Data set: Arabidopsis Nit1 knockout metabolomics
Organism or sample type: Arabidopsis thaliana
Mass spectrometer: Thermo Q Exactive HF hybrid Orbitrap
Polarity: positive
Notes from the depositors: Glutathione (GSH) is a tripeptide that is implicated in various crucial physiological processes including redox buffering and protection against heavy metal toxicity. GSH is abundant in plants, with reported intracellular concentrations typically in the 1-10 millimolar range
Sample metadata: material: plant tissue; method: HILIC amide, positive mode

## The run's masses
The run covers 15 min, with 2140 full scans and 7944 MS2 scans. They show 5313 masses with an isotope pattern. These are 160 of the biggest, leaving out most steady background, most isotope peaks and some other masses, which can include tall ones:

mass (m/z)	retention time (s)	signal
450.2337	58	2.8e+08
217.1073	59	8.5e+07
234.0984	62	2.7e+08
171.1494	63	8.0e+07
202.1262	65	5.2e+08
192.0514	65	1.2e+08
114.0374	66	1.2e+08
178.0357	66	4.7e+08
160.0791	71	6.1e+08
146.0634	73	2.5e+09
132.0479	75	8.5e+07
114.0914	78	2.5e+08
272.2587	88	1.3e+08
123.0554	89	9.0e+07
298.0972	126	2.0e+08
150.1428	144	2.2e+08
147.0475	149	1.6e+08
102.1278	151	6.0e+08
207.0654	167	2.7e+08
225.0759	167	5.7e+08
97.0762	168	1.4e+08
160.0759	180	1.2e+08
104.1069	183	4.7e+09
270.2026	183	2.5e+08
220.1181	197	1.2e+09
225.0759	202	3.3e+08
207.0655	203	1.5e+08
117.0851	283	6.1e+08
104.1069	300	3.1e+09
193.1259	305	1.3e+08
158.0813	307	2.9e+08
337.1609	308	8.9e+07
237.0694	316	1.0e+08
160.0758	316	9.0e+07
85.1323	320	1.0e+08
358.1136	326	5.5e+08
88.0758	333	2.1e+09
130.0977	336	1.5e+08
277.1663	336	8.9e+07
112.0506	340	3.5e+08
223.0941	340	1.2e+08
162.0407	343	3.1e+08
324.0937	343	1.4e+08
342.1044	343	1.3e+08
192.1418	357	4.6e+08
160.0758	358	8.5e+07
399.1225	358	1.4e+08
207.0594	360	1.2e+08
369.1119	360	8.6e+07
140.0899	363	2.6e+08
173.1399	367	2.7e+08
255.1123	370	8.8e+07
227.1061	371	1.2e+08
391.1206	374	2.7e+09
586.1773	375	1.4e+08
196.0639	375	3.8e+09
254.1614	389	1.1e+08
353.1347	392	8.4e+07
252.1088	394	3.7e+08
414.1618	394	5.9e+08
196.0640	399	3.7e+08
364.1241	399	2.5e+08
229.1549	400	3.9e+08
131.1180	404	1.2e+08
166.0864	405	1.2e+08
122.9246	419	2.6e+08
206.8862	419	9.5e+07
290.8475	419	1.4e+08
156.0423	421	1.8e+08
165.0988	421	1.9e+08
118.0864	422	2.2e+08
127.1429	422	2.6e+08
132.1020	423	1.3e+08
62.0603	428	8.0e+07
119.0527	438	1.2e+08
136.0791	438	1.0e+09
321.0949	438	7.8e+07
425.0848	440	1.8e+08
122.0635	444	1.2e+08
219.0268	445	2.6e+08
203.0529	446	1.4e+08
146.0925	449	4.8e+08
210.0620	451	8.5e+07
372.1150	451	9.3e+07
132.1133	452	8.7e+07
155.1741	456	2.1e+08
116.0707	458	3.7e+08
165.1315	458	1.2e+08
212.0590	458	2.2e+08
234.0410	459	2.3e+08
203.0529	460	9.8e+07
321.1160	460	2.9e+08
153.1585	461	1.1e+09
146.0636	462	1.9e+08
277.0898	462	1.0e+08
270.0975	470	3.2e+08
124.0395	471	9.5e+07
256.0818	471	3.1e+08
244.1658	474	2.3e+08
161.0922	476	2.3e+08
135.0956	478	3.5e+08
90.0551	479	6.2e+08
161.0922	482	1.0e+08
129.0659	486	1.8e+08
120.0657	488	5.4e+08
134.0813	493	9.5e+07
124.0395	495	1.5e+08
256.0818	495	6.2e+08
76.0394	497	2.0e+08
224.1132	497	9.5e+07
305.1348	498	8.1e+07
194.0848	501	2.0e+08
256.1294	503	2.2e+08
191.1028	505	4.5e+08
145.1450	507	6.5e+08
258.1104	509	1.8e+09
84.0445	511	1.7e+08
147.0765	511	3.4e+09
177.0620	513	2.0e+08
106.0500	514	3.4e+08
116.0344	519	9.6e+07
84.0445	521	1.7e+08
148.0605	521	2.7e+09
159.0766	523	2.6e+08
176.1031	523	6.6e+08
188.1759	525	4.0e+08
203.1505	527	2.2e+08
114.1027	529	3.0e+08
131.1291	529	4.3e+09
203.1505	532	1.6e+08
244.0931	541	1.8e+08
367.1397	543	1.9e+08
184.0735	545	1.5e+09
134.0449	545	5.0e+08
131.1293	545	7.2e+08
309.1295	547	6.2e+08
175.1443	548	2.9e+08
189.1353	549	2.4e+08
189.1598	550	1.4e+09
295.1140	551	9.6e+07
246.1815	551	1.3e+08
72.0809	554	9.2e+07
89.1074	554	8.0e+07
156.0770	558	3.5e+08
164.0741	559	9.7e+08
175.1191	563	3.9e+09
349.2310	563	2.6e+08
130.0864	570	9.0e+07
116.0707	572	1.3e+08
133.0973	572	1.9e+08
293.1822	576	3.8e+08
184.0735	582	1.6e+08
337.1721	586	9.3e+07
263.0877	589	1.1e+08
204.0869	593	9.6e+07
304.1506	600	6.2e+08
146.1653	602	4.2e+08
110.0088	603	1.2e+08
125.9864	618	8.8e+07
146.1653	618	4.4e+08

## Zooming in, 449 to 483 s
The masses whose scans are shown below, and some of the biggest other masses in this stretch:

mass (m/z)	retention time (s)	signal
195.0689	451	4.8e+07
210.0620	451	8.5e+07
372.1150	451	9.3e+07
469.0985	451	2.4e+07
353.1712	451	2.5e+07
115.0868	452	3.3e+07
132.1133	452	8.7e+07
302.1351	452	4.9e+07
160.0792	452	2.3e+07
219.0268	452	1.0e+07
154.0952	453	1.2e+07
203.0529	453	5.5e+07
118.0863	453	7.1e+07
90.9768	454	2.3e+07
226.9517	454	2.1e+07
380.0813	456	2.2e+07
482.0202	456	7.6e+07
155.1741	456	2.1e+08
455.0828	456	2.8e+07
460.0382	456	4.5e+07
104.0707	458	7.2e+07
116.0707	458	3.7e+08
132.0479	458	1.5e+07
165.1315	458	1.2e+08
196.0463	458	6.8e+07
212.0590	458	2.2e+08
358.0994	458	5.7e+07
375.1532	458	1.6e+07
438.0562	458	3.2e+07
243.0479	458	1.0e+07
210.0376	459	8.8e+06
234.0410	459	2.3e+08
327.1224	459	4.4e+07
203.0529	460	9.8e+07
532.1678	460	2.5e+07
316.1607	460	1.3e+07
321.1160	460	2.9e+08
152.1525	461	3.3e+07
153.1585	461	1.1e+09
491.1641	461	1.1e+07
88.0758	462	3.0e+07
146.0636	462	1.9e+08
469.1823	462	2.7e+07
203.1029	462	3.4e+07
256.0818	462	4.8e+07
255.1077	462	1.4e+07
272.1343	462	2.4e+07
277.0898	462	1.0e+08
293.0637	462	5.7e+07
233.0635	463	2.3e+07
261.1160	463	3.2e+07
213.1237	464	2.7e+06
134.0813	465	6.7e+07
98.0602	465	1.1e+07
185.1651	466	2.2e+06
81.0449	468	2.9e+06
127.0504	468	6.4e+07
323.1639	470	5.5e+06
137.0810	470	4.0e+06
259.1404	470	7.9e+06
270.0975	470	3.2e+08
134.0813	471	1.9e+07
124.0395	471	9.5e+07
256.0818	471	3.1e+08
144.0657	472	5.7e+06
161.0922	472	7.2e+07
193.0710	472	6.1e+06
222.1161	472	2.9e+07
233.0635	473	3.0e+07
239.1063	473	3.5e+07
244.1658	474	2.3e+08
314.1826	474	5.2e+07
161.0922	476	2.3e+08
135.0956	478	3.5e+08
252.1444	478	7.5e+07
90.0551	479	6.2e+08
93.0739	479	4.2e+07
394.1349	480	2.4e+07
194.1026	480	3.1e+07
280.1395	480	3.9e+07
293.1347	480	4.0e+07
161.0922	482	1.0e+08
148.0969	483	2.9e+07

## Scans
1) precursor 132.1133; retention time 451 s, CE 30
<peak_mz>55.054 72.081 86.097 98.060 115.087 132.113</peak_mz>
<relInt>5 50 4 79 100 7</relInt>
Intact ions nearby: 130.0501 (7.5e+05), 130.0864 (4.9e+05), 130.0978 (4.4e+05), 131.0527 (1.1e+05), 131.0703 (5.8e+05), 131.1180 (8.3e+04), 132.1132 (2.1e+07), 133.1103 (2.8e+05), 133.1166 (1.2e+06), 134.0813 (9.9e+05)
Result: Tentatively N-carbamoylputrescine, NCCCCNC(N)=O (C5H13N3O, [M+H]+).
Chance of each structure for C5H13N3O [M+H]+: 0.69 N-carbamoylputrescine, NCCCCNC(N)=O; 0.31 none of these
Assigned peaks: 55.054 C4H7+ loss of CH7N3O; 72.081 C4H10N+ loss of CH4N2O; 115.087 C5H11N2O+ loss of NH3; 132.113 C5H14N3O+ (precursor)

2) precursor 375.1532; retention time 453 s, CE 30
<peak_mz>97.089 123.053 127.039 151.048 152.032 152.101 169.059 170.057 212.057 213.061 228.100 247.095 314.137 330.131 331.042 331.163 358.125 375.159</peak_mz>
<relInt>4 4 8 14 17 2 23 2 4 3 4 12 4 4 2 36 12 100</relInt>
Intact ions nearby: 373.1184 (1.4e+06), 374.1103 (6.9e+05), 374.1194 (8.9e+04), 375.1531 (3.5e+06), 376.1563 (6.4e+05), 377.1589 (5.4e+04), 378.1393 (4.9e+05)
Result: Mass differences fit CO2 to 331.163. Formula candidates: C17H24N2NaO6+ 0.74. The first would be C17H24N2O6 as [M+Na]+. Assuming C17H24N2NaO6+: fragments: 331.163 C16H24N2NaO4+, 330.131 C16H21NNaO5+, 314.137 C16H21NNaO4+, 247.095 C12H16NaO4+, 228.100 C12H15NNaO2+, 169.059 C5H10N2NaO3+, 152.032 C5H7NNaO3+, 151.048 C5H8N2NaO2+, 127.039 C6H7O3+, 123.053 C4H8N2NaO+.

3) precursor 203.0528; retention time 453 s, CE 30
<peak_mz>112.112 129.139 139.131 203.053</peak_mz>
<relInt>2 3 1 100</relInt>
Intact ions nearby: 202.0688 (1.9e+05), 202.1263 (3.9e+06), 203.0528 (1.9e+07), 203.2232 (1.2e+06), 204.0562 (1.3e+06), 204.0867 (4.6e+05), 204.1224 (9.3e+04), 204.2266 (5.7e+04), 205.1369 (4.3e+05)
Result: Ion formula probably C6H12NaO6+. A better scan would help confirm this.

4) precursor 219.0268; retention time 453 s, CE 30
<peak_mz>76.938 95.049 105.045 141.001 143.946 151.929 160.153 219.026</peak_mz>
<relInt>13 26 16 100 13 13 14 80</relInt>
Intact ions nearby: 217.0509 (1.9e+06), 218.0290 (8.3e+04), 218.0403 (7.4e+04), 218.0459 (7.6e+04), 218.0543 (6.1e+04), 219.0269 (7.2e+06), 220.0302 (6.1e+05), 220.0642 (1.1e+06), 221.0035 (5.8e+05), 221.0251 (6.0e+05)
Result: Low-mass fragments fit 95.049 C6H7O+.

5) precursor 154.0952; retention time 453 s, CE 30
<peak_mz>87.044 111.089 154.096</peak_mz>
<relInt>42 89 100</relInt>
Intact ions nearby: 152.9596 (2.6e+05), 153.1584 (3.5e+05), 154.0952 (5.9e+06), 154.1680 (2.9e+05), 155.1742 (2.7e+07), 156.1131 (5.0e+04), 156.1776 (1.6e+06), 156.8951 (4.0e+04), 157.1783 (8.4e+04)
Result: Appears at about the same time as scan 1, and the two masses fit one molecule, C5H13N3O, as [M+H]+ there and [M+Na]+ here. So this ion is probably C5H13N3NaO+.
Chance of each structure for C5H13N3O [M+Na]+: 0.13 N-carbamoylputrescine, NCCCCNC(N)=O; 0.07 2-(dimethylamino)ethylurea, CN(C)CCNC(N)=O; 0.80 none of these
Assigned peaks: 111.089 C4H12N2Na+ loss of HNCO; 154.096 C5H13N3NaO+ (precursor)

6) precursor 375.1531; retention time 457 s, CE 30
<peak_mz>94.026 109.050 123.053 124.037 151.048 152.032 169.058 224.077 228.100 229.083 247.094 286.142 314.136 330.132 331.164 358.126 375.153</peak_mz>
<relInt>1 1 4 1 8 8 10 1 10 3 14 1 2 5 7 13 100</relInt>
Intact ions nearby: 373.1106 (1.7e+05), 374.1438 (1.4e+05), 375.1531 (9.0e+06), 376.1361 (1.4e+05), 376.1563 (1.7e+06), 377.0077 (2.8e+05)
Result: C17H24N2NaO6+; most likely C17H24N2O6 as [M+Na]+. No structure assigned.
Assigned peaks: 94.026 C3H5NNaO+; 109.050 C3H9O4+; 123.053 C4H8N2NaO+; 124.037 C4H7NNaO2+; 151.048 C5H8N2NaO2+; 152.032 C5H7NNaO3+; 169.058 C5H10N2NaO3+; 228.100 C12H15NNaO2+; 229.083 C12H14NaO3+; 247.094 C12H16NaO4+; 286.142 C15H21NNaO3+ loss of C2H3NO3; 314.136 C16H21NNaO4+ loss of CH3NO2; 330.132 C16H21NNaO5+ loss of CH3NO; 331.164 C16H24N2NaO4+ loss of CO2; 358.126 C17H21NNaO6+ loss of NH3; 375.153 C17H24N2NaO6+ (precursor)

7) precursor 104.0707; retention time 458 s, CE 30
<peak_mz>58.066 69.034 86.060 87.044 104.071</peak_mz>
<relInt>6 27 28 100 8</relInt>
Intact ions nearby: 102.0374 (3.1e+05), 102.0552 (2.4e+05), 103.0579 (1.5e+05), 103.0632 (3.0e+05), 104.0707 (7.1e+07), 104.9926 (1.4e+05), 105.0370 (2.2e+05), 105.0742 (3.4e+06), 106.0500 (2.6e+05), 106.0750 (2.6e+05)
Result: The ion is C4H10NO2+.
Assigned peaks: 58.066 C3H8N+ loss of CH2O2; 69.034 C4H5O+ loss of H2O + NH3; 86.060 C4H8NO+ loss of H2O; 87.044 C4H7O2+ loss of NH3; 104.071 C4H10NO2+ (precursor)

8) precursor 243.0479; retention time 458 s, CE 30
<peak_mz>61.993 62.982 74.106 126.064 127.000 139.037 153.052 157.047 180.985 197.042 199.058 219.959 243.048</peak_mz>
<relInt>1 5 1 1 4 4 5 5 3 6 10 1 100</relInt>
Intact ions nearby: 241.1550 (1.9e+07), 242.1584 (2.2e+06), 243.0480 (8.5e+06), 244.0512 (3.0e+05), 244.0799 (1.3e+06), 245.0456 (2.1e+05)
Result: C8H12NaO7+; most likely C8H12O7 as [M+Na]+. No structure assigned.
Assigned peaks: 127.000 C3H4NaO4+; 139.037 C5H8NaO3+; 153.052 C6H10NaO3+ loss of C2H2O4; 157.047 C5H10NaO4+ loss of C3H2O3; 197.042 C7H10NaO5+ loss of CH2O2; 199.058 C7H12NaO5+ loss of CO2; 243.048 C8H12NaO7+ (precursor)

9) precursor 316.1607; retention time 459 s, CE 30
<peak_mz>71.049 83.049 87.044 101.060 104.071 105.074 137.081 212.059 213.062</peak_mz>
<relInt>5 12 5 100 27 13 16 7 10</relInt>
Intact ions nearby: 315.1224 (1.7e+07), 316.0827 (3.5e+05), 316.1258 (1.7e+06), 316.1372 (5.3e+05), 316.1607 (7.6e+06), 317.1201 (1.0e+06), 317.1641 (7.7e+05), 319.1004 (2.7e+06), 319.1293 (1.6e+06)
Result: The ion is C11H26NO9+.
Assigned peaks: 71.049 C4H7O+; 83.049 C5H7O+; 87.044 C4H7O2+; 101.060 C5H9O2+; 137.081 C5H13O4+

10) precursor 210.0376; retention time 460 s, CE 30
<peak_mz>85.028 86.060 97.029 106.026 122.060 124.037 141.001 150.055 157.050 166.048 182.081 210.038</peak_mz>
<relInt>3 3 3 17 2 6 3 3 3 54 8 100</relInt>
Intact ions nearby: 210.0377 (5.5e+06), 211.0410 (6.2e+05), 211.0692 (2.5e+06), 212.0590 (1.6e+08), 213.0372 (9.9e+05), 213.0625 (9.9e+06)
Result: C7H9NNaO5+; most likely C7H9NO5 as [M+Na]+. No structure assigned.
Assigned peaks: 85.028 C4H5O2+; 86.060 C4H8NO+; 97.029 C5H5O2+; 106.026 C4H5NNaO+; 124.037 C4H7NNaO2+ loss of C3H2O3; 157.050 C7H9O4+ loss of NNaO; 166.048 C6H9NNaO3+ loss of CO2; 210.038 C7H9NNaO5+ (precursor)

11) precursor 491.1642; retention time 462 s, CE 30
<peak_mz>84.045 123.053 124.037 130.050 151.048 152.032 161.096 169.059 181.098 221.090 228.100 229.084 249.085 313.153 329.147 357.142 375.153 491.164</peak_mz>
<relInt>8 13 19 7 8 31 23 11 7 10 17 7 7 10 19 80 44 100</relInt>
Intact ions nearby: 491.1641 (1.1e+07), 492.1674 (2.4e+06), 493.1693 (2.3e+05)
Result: C21H28N2NaO10+; most likely C21H28N2O10 as [M+Na]+. No structure assigned.
Assigned peaks: 84.045 C4H6NO+; 123.053 C4H8N2NaO+; 124.037 C4H7NNaO2+; 130.050 C5H8NO3+; 151.048 C5H8N2NaO2+; 152.032 C5H7NNaO3+; 161.096 C11H13O+; 169.059 C5H10N2NaO3+; 181.098 C9H13N2O2+; 221.090 C9H14N2NaO3+; 228.100 C12H15NNaO2+; 229.084 C12H14NaO3+; 249.085 C10H14N2NaO4+; 313.153 C16H22N2NaO3+; 329.147 C16H22N2NaO4+; 357.142 C17H22N2NaO5+; 375.153 C17H24N2NaO6+; 491.164 C21H28N2NaO10+ (precursor)

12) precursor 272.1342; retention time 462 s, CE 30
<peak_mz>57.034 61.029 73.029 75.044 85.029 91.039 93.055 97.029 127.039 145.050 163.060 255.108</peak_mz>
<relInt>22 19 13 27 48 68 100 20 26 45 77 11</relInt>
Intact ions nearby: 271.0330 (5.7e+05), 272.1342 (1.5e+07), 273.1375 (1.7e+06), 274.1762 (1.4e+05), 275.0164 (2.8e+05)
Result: Tentatively 2-(alpha-galactosyl)glycerol, OCC(CO)OC1OC(CO)C(O)C(O)C1O or a related isomer (C9H18O8, [M+NH4]+).
Assigned peaks: 57.034 C3H5O+; 61.029 C2H5O2+; 73.029 C3H5O2+; 75.044 C3H7O2+; 85.029 C4H5O2+; 91.039 C3H7O3+; 93.055 C3H9O3+; 97.029 C5H5O2+; 127.039 C6H7O3+; 145.050 C6H9O4+; 163.060 C6H11O5+; 255.108 C9H19O8+ loss of NH3

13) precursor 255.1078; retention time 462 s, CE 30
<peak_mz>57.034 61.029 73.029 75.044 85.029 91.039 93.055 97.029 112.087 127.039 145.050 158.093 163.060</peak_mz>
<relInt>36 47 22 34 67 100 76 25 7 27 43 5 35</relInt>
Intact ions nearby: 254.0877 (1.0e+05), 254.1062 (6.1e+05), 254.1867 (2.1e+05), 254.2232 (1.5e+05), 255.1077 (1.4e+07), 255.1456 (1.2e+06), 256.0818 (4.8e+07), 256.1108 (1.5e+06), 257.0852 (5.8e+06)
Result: Comes out with scan 12, and together they fit one molecule, C9H18O8, as [M+NH4]+ there and [M+H]+ here. That would make the ion C9H19O8+.
Chance of each structure for C9H18O8 [M+H]+: 0.45 OCC(O)COC1OC(CO)C(O)C(O)C1O; 0.22 2-(alpha-galactosyl)glycerol, OCC(CO)OC1OC(CO)C(O)C(O)C1O; 0.05 OCC(CO)OC1(O)COC(CO)C(O)C1O; 0.28 none of these
Assigned peaks: 57.034 C3H5O+; 61.029 C2H5O2+; 73.029 C3H5O2+; 75.044 C3H7O2+; 85.029 C4H5O2+; 91.039 C3H7O3+; 93.055 C3H9O3+; 97.029 C5H5O2+; 127.039 C6H7O3+; 145.050 C6H9O4+; 163.060 C6H11O5+ loss of C3H8O3

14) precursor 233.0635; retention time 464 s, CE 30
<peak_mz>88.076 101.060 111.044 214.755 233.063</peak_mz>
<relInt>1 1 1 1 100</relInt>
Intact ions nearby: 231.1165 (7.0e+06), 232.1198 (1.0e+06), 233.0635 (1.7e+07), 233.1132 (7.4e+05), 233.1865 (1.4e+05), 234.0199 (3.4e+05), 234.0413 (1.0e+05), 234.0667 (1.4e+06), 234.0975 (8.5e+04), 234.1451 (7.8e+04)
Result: C7H14NaO7+; most likely C7H14O7 as [M+Na]+. No structure assigned. This ion alone may not settle the call.
Assigned peaks: 101.060 C5H9O2+; 111.044 C6H7O2+; 233.063 C7H14NaO7+ (precursor)

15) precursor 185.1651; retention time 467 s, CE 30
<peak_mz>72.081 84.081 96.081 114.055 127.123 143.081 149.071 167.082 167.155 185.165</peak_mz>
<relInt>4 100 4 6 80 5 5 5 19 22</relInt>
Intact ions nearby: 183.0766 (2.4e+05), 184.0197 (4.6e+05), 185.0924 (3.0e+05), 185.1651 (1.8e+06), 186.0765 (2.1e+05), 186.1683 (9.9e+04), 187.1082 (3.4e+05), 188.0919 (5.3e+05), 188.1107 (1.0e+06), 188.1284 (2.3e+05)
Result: The ion is C10H21N2O+.
Assigned peaks: 72.081 C4H10N+; 84.081 C5H10N+; 96.081 C6H10N+ loss of C4H11NO; 127.123 C7H15N2+ loss of C3H6O; 167.155 C10H19N2+ loss of H2O; 185.165 C10H21N2O+ (precursor)

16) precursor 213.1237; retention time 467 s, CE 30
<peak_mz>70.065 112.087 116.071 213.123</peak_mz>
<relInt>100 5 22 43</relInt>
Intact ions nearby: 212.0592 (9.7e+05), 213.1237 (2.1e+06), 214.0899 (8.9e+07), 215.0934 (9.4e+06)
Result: The ion is C10H17N2O3+.
Assigned peaks: 70.065 C4H8N+; 116.071 C5H10NO2+ loss of C5H7NO; 213.123 C10H17N2O3+ (precursor)

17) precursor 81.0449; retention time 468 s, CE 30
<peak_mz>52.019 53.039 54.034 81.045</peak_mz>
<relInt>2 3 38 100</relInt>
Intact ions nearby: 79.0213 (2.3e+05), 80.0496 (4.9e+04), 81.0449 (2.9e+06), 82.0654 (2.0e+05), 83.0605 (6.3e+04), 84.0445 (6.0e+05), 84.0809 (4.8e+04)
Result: The ion is C4H5N2+. Possibly formed in the source.
Assigned peaks: 52.019 C3H2N+ loss of CH3N; 54.034 C3H4N+ loss of HCN; 81.045 C4H5N2+ (precursor)

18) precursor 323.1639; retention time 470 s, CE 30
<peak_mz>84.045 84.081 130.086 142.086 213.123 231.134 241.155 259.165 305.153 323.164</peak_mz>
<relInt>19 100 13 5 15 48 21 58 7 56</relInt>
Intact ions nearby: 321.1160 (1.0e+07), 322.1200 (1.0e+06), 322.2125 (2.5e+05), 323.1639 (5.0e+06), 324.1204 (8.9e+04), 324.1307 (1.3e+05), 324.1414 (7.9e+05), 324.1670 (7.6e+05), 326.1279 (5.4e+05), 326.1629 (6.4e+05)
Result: Ion formula probably C13H27N2O5S+.
Assigned peaks: 84.045 C4H6NO+; 84.081 C5H10N+; 130.086 C6H12NO2+; 142.086 C7H12NO2+; 213.123 C10H17N2O3+; 231.134 C10H19N2O4+ loss of C3H8OS; 241.155 C12H21N2O3+; 259.165 C12H23N2O4+ loss of CH4OS; 305.153 C13H25N2O4S+ loss of H2O; 323.164 C13H27N2O5S+ (precursor)

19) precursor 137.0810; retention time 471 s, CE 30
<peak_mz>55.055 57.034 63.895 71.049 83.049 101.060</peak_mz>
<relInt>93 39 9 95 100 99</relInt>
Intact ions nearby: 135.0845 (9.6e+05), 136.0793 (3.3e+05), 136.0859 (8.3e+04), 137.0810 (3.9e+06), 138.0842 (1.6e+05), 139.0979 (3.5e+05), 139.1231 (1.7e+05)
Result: C5H13O4+; most likely C5H12O4 as [M+H]+. No structure assigned. Likely class: Organooxygen compounds.
Chance of each structure for C5H12O4 [M+H]+: 0.44 Pentaerythritol, OCC(CO)(CO)CO; 0.08 2-Methylerythritol, CC(O)(CO)C(O)CO; 0.07 3-(hydroxymethyl)butane-1,2,4-triol, OCC(O)C(CO)CO; 0.05 5-Deoxyribitol, CC(O)C(O)C(O)CO; 0.04 2-Deoxy-erythro-pentitol, OCCC(O)C(O)CO; 0.32 none of these
Assigned peaks: 55.055 C4H7+; 57.034 C3H5O+; 71.049 C4H7O+; 83.049 C5H7O+ loss of 3 H2O; 101.060 C5H9O2+ loss of 2 H2O

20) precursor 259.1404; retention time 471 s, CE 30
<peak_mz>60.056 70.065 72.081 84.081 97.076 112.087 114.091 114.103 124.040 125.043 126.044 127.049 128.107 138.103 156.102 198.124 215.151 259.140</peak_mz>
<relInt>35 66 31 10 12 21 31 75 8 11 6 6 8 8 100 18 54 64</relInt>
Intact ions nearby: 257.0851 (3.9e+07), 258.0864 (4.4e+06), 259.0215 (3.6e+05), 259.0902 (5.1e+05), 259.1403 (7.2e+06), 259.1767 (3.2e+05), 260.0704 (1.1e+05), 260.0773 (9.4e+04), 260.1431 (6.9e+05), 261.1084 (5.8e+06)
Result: C10H19N4O4+; most likely C10H18N4O4 as [M+H]+. No structure assigned.
Assigned peaks: 70.065 C4H8N+; 72.081 C4H10N+; 84.081 C5H10N+; 97.076 C5H9N2+; 112.087 C5H10N3+; 114.091 C6H12NO+; 114.103 C5H12N3+; 124.040 C6H6NO2+; 128.107 C7H14NO+; 138.103 C7H12N3+; 156.102 C8H14NO2+; 198.124 C9H16N3O2+ loss of CH3NO2; 215.151 C9H19N4O2+ loss of CO2; 259.140 C10H19N4O4+ (precursor)

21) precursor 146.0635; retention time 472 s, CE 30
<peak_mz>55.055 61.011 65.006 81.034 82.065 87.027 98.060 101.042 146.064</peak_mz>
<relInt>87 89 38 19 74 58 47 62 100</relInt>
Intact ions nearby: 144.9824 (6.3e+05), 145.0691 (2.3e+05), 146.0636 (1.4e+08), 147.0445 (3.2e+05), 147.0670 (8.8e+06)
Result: The ion is C6H12NOS+.
Assigned peaks: 55.055 C4H7+ loss of C2H5NOS; 61.011 C2H5S+ loss of C4H7NO; 65.006 CH5OS+ loss of C5H7N; 81.034 C5H5O+; 82.065 C5H8N+ loss of CH4OS; 87.027 C4H7S+ loss of C2H5NO; 98.060 C5H8NO+ loss of CH4S; 101.042 C5H9S+ loss of CH3NO; 146.064 C6H12NOS+ (precursor)

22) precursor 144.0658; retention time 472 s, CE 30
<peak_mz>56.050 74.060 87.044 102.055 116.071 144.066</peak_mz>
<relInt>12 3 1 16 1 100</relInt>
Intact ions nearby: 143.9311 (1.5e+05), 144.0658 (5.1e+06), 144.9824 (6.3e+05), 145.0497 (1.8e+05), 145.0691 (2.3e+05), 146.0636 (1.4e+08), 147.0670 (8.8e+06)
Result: The ion is C6H10NO3+.
Assigned peaks: 56.050 C3H6N+ loss of C3H4O3; 74.060 C3H8NO+ loss of C3H2O2; 87.044 C4H7O2+ loss of C2H3NO; 102.055 C4H8NO2+ loss of C2H2O; 116.071 C5H10NO2+ loss of CO; 144.066 C6H10NO3+ (precursor)

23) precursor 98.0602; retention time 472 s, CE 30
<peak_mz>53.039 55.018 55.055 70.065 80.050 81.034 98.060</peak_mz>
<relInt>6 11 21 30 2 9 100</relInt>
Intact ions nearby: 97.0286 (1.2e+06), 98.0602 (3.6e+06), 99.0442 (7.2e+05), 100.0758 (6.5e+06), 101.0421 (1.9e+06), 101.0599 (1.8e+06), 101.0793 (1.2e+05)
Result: Elutes with scan 21, whose fragments include this mass, so it may be a piece broken off in the ion source. Going by this scan only: The ion is C5H8NO+. Possibly formed in the source.
Assigned peaks: 53.039 C4H5+ loss of CH3NO; 55.018 C3H3O+ loss of C2H5N; 55.055 C4H7+ loss of HNCO; 70.065 C4H8N+ loss of CO; 80.050 C5H6N+ loss of H2O; 81.034 C5H5O+ loss of NH3; 98.060 C5H8NO+ (precursor)

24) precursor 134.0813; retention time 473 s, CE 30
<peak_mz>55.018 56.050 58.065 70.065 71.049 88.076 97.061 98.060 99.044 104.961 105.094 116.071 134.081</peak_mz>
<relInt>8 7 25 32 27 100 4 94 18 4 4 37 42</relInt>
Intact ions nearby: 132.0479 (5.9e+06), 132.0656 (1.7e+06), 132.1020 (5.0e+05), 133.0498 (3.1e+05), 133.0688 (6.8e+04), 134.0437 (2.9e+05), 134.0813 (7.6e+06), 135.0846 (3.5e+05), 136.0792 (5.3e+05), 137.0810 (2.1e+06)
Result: C5H12NO3+; most likely C5H11NO3 as [M+H]+. No structure assigned.
Chance of each structure for C5H11NO3 [M+H]+: 0.06 2-Amino-4-hydroxy-3-methylbutanoic acid, CC(CO)C(N)C(=O)O; 0.06 CC(C)(O)C(N)C(=O)O; 0.04 CCC(O)C(N)C(=O)O; 0.84 none of these
Assigned peaks: 55.018 C3H3O+; 56.050 C3H6N+ loss of C2H6O3; 58.065 C3H8N+ loss of C2H4O3; 70.065 C4H8N+ loss of CH2O2 + H2O; 71.049 C4H7O+ loss of CH5NO2; 88.076 C4H10NO+ loss of CH2O2; 98.060 C5H8NO+ loss of 2 H2O; 99.044 C5H7O2+ loss of H2O + NH3; 116.071 C5H10NO2+ loss of H2O; 134.081 C5H12NO3+ (precursor)

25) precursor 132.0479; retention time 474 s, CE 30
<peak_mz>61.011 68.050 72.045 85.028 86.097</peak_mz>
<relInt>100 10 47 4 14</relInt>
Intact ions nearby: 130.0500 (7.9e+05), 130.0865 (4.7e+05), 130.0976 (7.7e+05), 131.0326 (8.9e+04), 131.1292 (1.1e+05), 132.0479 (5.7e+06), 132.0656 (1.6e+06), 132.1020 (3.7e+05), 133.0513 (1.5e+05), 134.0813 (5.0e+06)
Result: The ion is C5H10NOS+.
Assigned peaks: 61.011 C2H5S+ loss of C3H5NO; 68.050 C4H6N+ loss of CH4OS; 72.045 C3H6NO+ loss of C2H4S

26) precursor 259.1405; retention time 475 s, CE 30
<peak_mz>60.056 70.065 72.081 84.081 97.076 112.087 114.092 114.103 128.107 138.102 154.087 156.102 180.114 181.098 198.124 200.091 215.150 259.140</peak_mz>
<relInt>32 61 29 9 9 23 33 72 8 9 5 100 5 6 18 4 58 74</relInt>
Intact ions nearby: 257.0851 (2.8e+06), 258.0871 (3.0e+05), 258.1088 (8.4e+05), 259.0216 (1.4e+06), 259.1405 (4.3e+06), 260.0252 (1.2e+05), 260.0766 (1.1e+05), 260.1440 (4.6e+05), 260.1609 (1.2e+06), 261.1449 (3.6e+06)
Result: C10H19N4O4+; most likely C10H18N4O4 as [M+H]+. No structure assigned. Likely class: Carboxylic acids and derivatives.
Assigned peaks: 70.065 C4H8N+; 72.081 C4H10N+; 84.081 C5H10N+; 97.076 C5H9N2+; 112.087 C5H10N3+; 114.092 C6H12NO+; 114.103 C5H12N3+; 128.107 C7H14NO+; 138.102 C7H12N3+; 154.087 C8H12NO2+; 156.102 C8H14NO2+; 180.114 C9H14N3O+ loss of CH5NO3; 181.098 C9H13N2O2+ loss of CH6N2O2; 198.124 C9H16N3O2+ loss of CH3NO2; 215.150 C9H19N4O2+ loss of CO2; 259.140 C10H19N4O4+ (precursor)

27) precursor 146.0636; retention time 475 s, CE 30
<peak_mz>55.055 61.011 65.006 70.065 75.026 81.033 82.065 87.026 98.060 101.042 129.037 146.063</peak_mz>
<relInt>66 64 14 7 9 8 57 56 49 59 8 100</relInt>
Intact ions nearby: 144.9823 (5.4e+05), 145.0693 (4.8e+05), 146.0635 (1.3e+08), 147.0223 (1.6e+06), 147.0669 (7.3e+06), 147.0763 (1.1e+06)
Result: The ion is C6H12NOS+. Likely class: Sulfoxides.
Assigned peaks: 55.055 C4H7+ loss of C2H5NOS; 61.011 C2H5S+ loss of C4H7NO; 65.006 CH5OS+ loss of C5H7N; 70.065 C4H8N+ loss of C2H4OS; 75.026 C3H7S+ loss of C3H5NO; 81.033 C5H5O+; 82.065 C5H8N+ loss of CH4OS; 87.026 C4H7S+ loss of C2H5NO; 98.060 C5H8NO+ loss of CH4S; 101.042 C5H9S+ loss of CH3NO; 129.037 C6H9OS+ loss of NH3; 146.063 C6H12NOS+ (precursor)

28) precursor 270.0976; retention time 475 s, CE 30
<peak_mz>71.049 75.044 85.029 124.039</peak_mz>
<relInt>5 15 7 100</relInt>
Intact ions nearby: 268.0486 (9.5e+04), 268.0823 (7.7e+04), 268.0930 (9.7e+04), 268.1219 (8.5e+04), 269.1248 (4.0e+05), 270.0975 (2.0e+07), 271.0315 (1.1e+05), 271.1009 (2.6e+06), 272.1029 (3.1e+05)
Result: The ion is C12H16NO6+.
Chance of each structure for C12H15NO6 [M+H]+: 0.14 CC1OC([n+]2cccc(C(=O)[O-])c2)C(O)C(O)C1O (in silico); 0.07 CC1OC(OC(=O)c2cccnc2)C(O)C(O)C1O; 0.79 none of these
Assigned peaks: 71.049 C4H7O+; 75.044 C3H7O2+; 85.029 C4H5O2+; 124.039 C6H6NO2+

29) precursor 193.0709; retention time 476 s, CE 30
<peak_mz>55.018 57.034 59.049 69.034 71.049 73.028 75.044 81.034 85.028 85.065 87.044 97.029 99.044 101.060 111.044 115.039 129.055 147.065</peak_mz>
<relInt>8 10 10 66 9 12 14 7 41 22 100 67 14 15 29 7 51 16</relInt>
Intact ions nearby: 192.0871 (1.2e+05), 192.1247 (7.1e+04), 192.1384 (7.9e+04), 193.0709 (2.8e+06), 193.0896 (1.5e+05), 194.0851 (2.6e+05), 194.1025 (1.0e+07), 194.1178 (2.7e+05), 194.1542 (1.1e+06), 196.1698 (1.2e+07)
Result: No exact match. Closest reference: Glucono-1,5-lactone, O=C1OC(CO)C(O)C(O)C1O ([M+H]+ 179.0550), shifted by +14.0157 (+CH2). (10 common, 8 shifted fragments) Likely C7H12O6, observed as [M+H]+. The scaffold is a hypothesis.
Assigned peaks: 55.018 C3H3O+; 57.034 C3H5O+; 59.049 C3H7O+; 69.034 C4H5O+; 71.049 C4H7O+; 73.028 C3H5O2+; 75.044 C3H7O2+; 81.034 C5H5O+; 85.028 C4H5O2+; 85.065 C5H9O+; 87.044 C4H7O2+; 97.029 C5H5O2+; 99.044 C5H7O2+ loss of C2H6O4; 101.060 C5H9O2+ loss of C2H4O4; 111.044 C6H7O2+; 115.039 C5H7O3+ loss of C2H6O3; 129.055 C6H9O3+ loss of CH2O2 + H2O; 147.065 C6H11O4+ loss of CH2O2

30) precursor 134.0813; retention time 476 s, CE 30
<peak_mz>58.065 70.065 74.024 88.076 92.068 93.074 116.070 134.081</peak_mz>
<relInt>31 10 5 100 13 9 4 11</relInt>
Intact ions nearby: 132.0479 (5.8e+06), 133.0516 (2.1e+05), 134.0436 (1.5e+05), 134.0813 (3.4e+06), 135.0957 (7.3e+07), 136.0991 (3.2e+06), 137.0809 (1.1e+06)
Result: C5H12NO3+; most likely C5H11NO3 as [M+H]+. No structure assigned.
Chance of each structure for C5H11NO3 [M+H]+: 0.15 2-Amino-4-hydroxy-3-methylbutanoic acid, CC(CO)C(N)C(=O)O; 0.85 none of these
Assigned peaks: 58.065 C3H8N+ loss of C2H4O3; 70.065 C4H8N+ loss of CH2O2 + H2O; 74.024 C2H4NO2+ loss of C3H8O; 88.076 C4H10NO+ loss of CH2O2; 116.070 C5H10NO2+ loss of H2O; 134.081 C5H12NO3+ (precursor)

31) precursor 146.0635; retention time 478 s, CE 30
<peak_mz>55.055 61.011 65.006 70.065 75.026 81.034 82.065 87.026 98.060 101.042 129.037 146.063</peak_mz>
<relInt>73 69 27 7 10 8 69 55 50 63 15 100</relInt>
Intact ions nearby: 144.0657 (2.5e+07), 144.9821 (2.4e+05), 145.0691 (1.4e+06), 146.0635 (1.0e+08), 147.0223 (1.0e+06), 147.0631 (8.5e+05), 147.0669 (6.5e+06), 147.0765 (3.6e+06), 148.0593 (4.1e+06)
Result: The ion is C6H12NOS+.
Assigned peaks: 55.055 C4H7+ loss of C2H5NOS; 61.011 C2H5S+ loss of C4H7NO; 65.006 CH5OS+ loss of C5H7N; 70.065 C4H8N+ loss of C2H4OS; 75.026 C3H7S+ loss of C3H5NO; 81.034 C5H5O+; 82.065 C5H8N+ loss of CH4OS; 87.026 C4H7S+ loss of C2H5NO; 98.060 C5H8NO+ loss of CH4S; 101.042 C5H9S+ loss of CH3NO; 129.037 C6H9OS+ loss of NH3; 146.063 C6H12NOS+ (precursor)

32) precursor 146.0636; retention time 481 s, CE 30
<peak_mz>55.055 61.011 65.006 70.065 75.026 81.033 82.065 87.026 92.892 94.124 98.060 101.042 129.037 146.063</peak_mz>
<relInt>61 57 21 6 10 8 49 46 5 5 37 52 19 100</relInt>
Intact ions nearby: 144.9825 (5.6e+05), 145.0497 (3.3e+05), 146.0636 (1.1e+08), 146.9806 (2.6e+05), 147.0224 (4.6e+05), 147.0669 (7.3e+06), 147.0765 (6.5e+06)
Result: The ion is C6H12NOS+.
Assigned peaks: 55.055 C4H7+ loss of C2H5NOS; 61.011 C2H5S+ loss of C4H7NO; 65.006 CH5OS+ loss of C5H7N; 70.065 C4H8N+ loss of C2H4OS; 75.026 C3H7S+ loss of C3H5NO; 81.033 C5H5O+; 82.065 C5H8N+ loss of CH4OS; 87.026 C4H7S+ loss of C2H5NO; 98.060 C5H8NO+ loss of CH4S; 101.042 C5H9S+ loss of CH3NO; 129.037 C6H9OS+ loss of NH3; 146.063 C6H12NOS+ (precursor)

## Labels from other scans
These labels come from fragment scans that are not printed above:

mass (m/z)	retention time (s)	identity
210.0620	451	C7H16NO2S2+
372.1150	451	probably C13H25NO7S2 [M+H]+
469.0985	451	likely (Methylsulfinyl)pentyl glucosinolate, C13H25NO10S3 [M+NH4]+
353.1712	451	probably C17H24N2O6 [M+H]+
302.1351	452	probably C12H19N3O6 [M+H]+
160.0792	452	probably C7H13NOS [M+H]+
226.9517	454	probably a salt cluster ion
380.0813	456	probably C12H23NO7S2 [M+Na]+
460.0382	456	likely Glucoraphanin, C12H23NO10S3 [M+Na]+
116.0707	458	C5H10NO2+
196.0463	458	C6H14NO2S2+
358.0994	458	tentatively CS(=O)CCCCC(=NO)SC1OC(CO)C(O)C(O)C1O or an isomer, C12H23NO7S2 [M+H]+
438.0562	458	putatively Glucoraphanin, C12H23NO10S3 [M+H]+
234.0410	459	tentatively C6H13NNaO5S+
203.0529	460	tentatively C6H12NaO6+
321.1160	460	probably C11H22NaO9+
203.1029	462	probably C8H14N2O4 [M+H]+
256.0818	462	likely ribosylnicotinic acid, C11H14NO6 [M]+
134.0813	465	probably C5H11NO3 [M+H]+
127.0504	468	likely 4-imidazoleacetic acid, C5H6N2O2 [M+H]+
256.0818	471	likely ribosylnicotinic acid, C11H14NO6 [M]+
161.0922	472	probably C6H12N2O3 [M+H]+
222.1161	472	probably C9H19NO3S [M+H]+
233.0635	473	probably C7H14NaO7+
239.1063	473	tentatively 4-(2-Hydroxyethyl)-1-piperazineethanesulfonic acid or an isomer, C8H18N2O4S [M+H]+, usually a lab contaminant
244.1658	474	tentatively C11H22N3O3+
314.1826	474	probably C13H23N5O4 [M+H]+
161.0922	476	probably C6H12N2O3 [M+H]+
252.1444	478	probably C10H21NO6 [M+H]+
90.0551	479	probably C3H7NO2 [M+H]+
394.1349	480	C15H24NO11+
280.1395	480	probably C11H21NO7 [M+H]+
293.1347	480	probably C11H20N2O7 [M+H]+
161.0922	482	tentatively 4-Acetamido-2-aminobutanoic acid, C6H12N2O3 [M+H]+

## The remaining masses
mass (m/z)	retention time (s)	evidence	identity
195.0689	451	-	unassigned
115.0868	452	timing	probably [M+H-NH3]+ of the molecule that gives 132.1133 (tentatively N-carbamoylputrescine)
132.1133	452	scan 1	tentatively N-carbamoylputrescine, C5H13N3O [M+H]+
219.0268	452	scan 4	unassigned
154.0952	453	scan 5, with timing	probably [M+Na]+ of the molecule that gives 132.1133 (tentatively N-carbamoylputrescine)
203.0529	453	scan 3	tentatively C6H12NaO6+
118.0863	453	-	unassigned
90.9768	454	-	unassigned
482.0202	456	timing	probably [M+2Na-H]+ of the molecule that gives 460.0382 (likely Glucoraphanin)
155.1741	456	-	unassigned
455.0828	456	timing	probably [M+NH4]+ of the molecule that gives 460.0382 (likely Glucoraphanin)
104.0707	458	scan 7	C4H10NO2+
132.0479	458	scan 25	C5H10NOS+
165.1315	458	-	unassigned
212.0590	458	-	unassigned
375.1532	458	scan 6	probably C17H24N2O6 [M+Na]+
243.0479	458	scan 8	probably C8H12O7 [M+Na]+
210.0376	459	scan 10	probably C7H9NO5 [M+Na]+
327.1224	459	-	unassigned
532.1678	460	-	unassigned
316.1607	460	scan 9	C11H26NO9+
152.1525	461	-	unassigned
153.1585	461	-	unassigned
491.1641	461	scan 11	probably C21H28N2O10 [M+Na]+
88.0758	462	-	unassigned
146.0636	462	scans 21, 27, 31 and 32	C6H12NOS+
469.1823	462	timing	probably [M+H]+ of the molecule that gives 491.1641 (C21H28N2O10)
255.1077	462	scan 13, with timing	probably [M+H]+ of the molecule that gives 272.1343 (tentatively 2-(alpha-galactosyl)glycerol or an isomer)
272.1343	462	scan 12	tentatively 2-(alpha-galactosyl)glycerol or an isomer, C9H18O8 [M+NH4]+
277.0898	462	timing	probably [M+Na]+ of the molecule that gives 272.1343 (tentatively 2-(alpha-galactosyl)glycerol or an isomer)
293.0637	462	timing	probably [M+K]+ of the molecule that gives 272.1343 (tentatively 2-(alpha-galactosyl)glycerol or an isomer)
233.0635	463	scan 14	probably C7H14O7 [M+Na]+
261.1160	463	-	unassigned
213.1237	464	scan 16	C10H17N2O3+
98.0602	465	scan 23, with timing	C5H8NO+, probably an in-source fragment of the molecule that gives 146.0636 (C6H12NOS+)
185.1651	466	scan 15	C10H21N2O+
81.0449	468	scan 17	C4H5N2+
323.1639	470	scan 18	tentatively C13H27N2O5S+
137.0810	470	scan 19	probably C5H12O4 [M+H]+
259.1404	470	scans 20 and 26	probably C10H18N4O4 [M+H]+
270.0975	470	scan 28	C12H16NO6+
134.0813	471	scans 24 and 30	probably C5H11NO3 [M+H]+
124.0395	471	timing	probably an in-source fragment of the molecule that gives 270.0975 (C12H16NO6+)
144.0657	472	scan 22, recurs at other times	C6H10NO3+ (perhaps background, or a peak's tail)
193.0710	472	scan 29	probably C7H12O6 [M+H]+
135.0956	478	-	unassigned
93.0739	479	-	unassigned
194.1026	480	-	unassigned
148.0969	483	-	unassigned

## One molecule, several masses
- At 452 s, 3 masses probably come from one molecule, tentatively N-carbamoylputrescine (C5H13N3O): 132.1133 [M+H]+, 154.0952 [M+Na]+ and 115.0868 [M+H-NH3]+.
- At 456 s, 3 masses probably come from one molecule, likely Glucoraphanin (C12H23NO10S3): 460.0382 [M+Na]+, 455.0828 [M+NH4]+ and 482.0202 [M+2Na-H]+.
- At 461 s, 2 masses probably come from one molecule, C21H28N2O10: 491.1641 [M+Na]+ and 469.1823 [M+H]+.
- At 462 s, 4 masses probably come from one molecule, tentatively 2-(alpha-galactosyl)glycerol or an isomer (C9H18O8): 272.1343 [M+NH4]+, 255.1077 [M+H]+, 277.0898 [M+Na]+ and 293.0637 [M+K]+.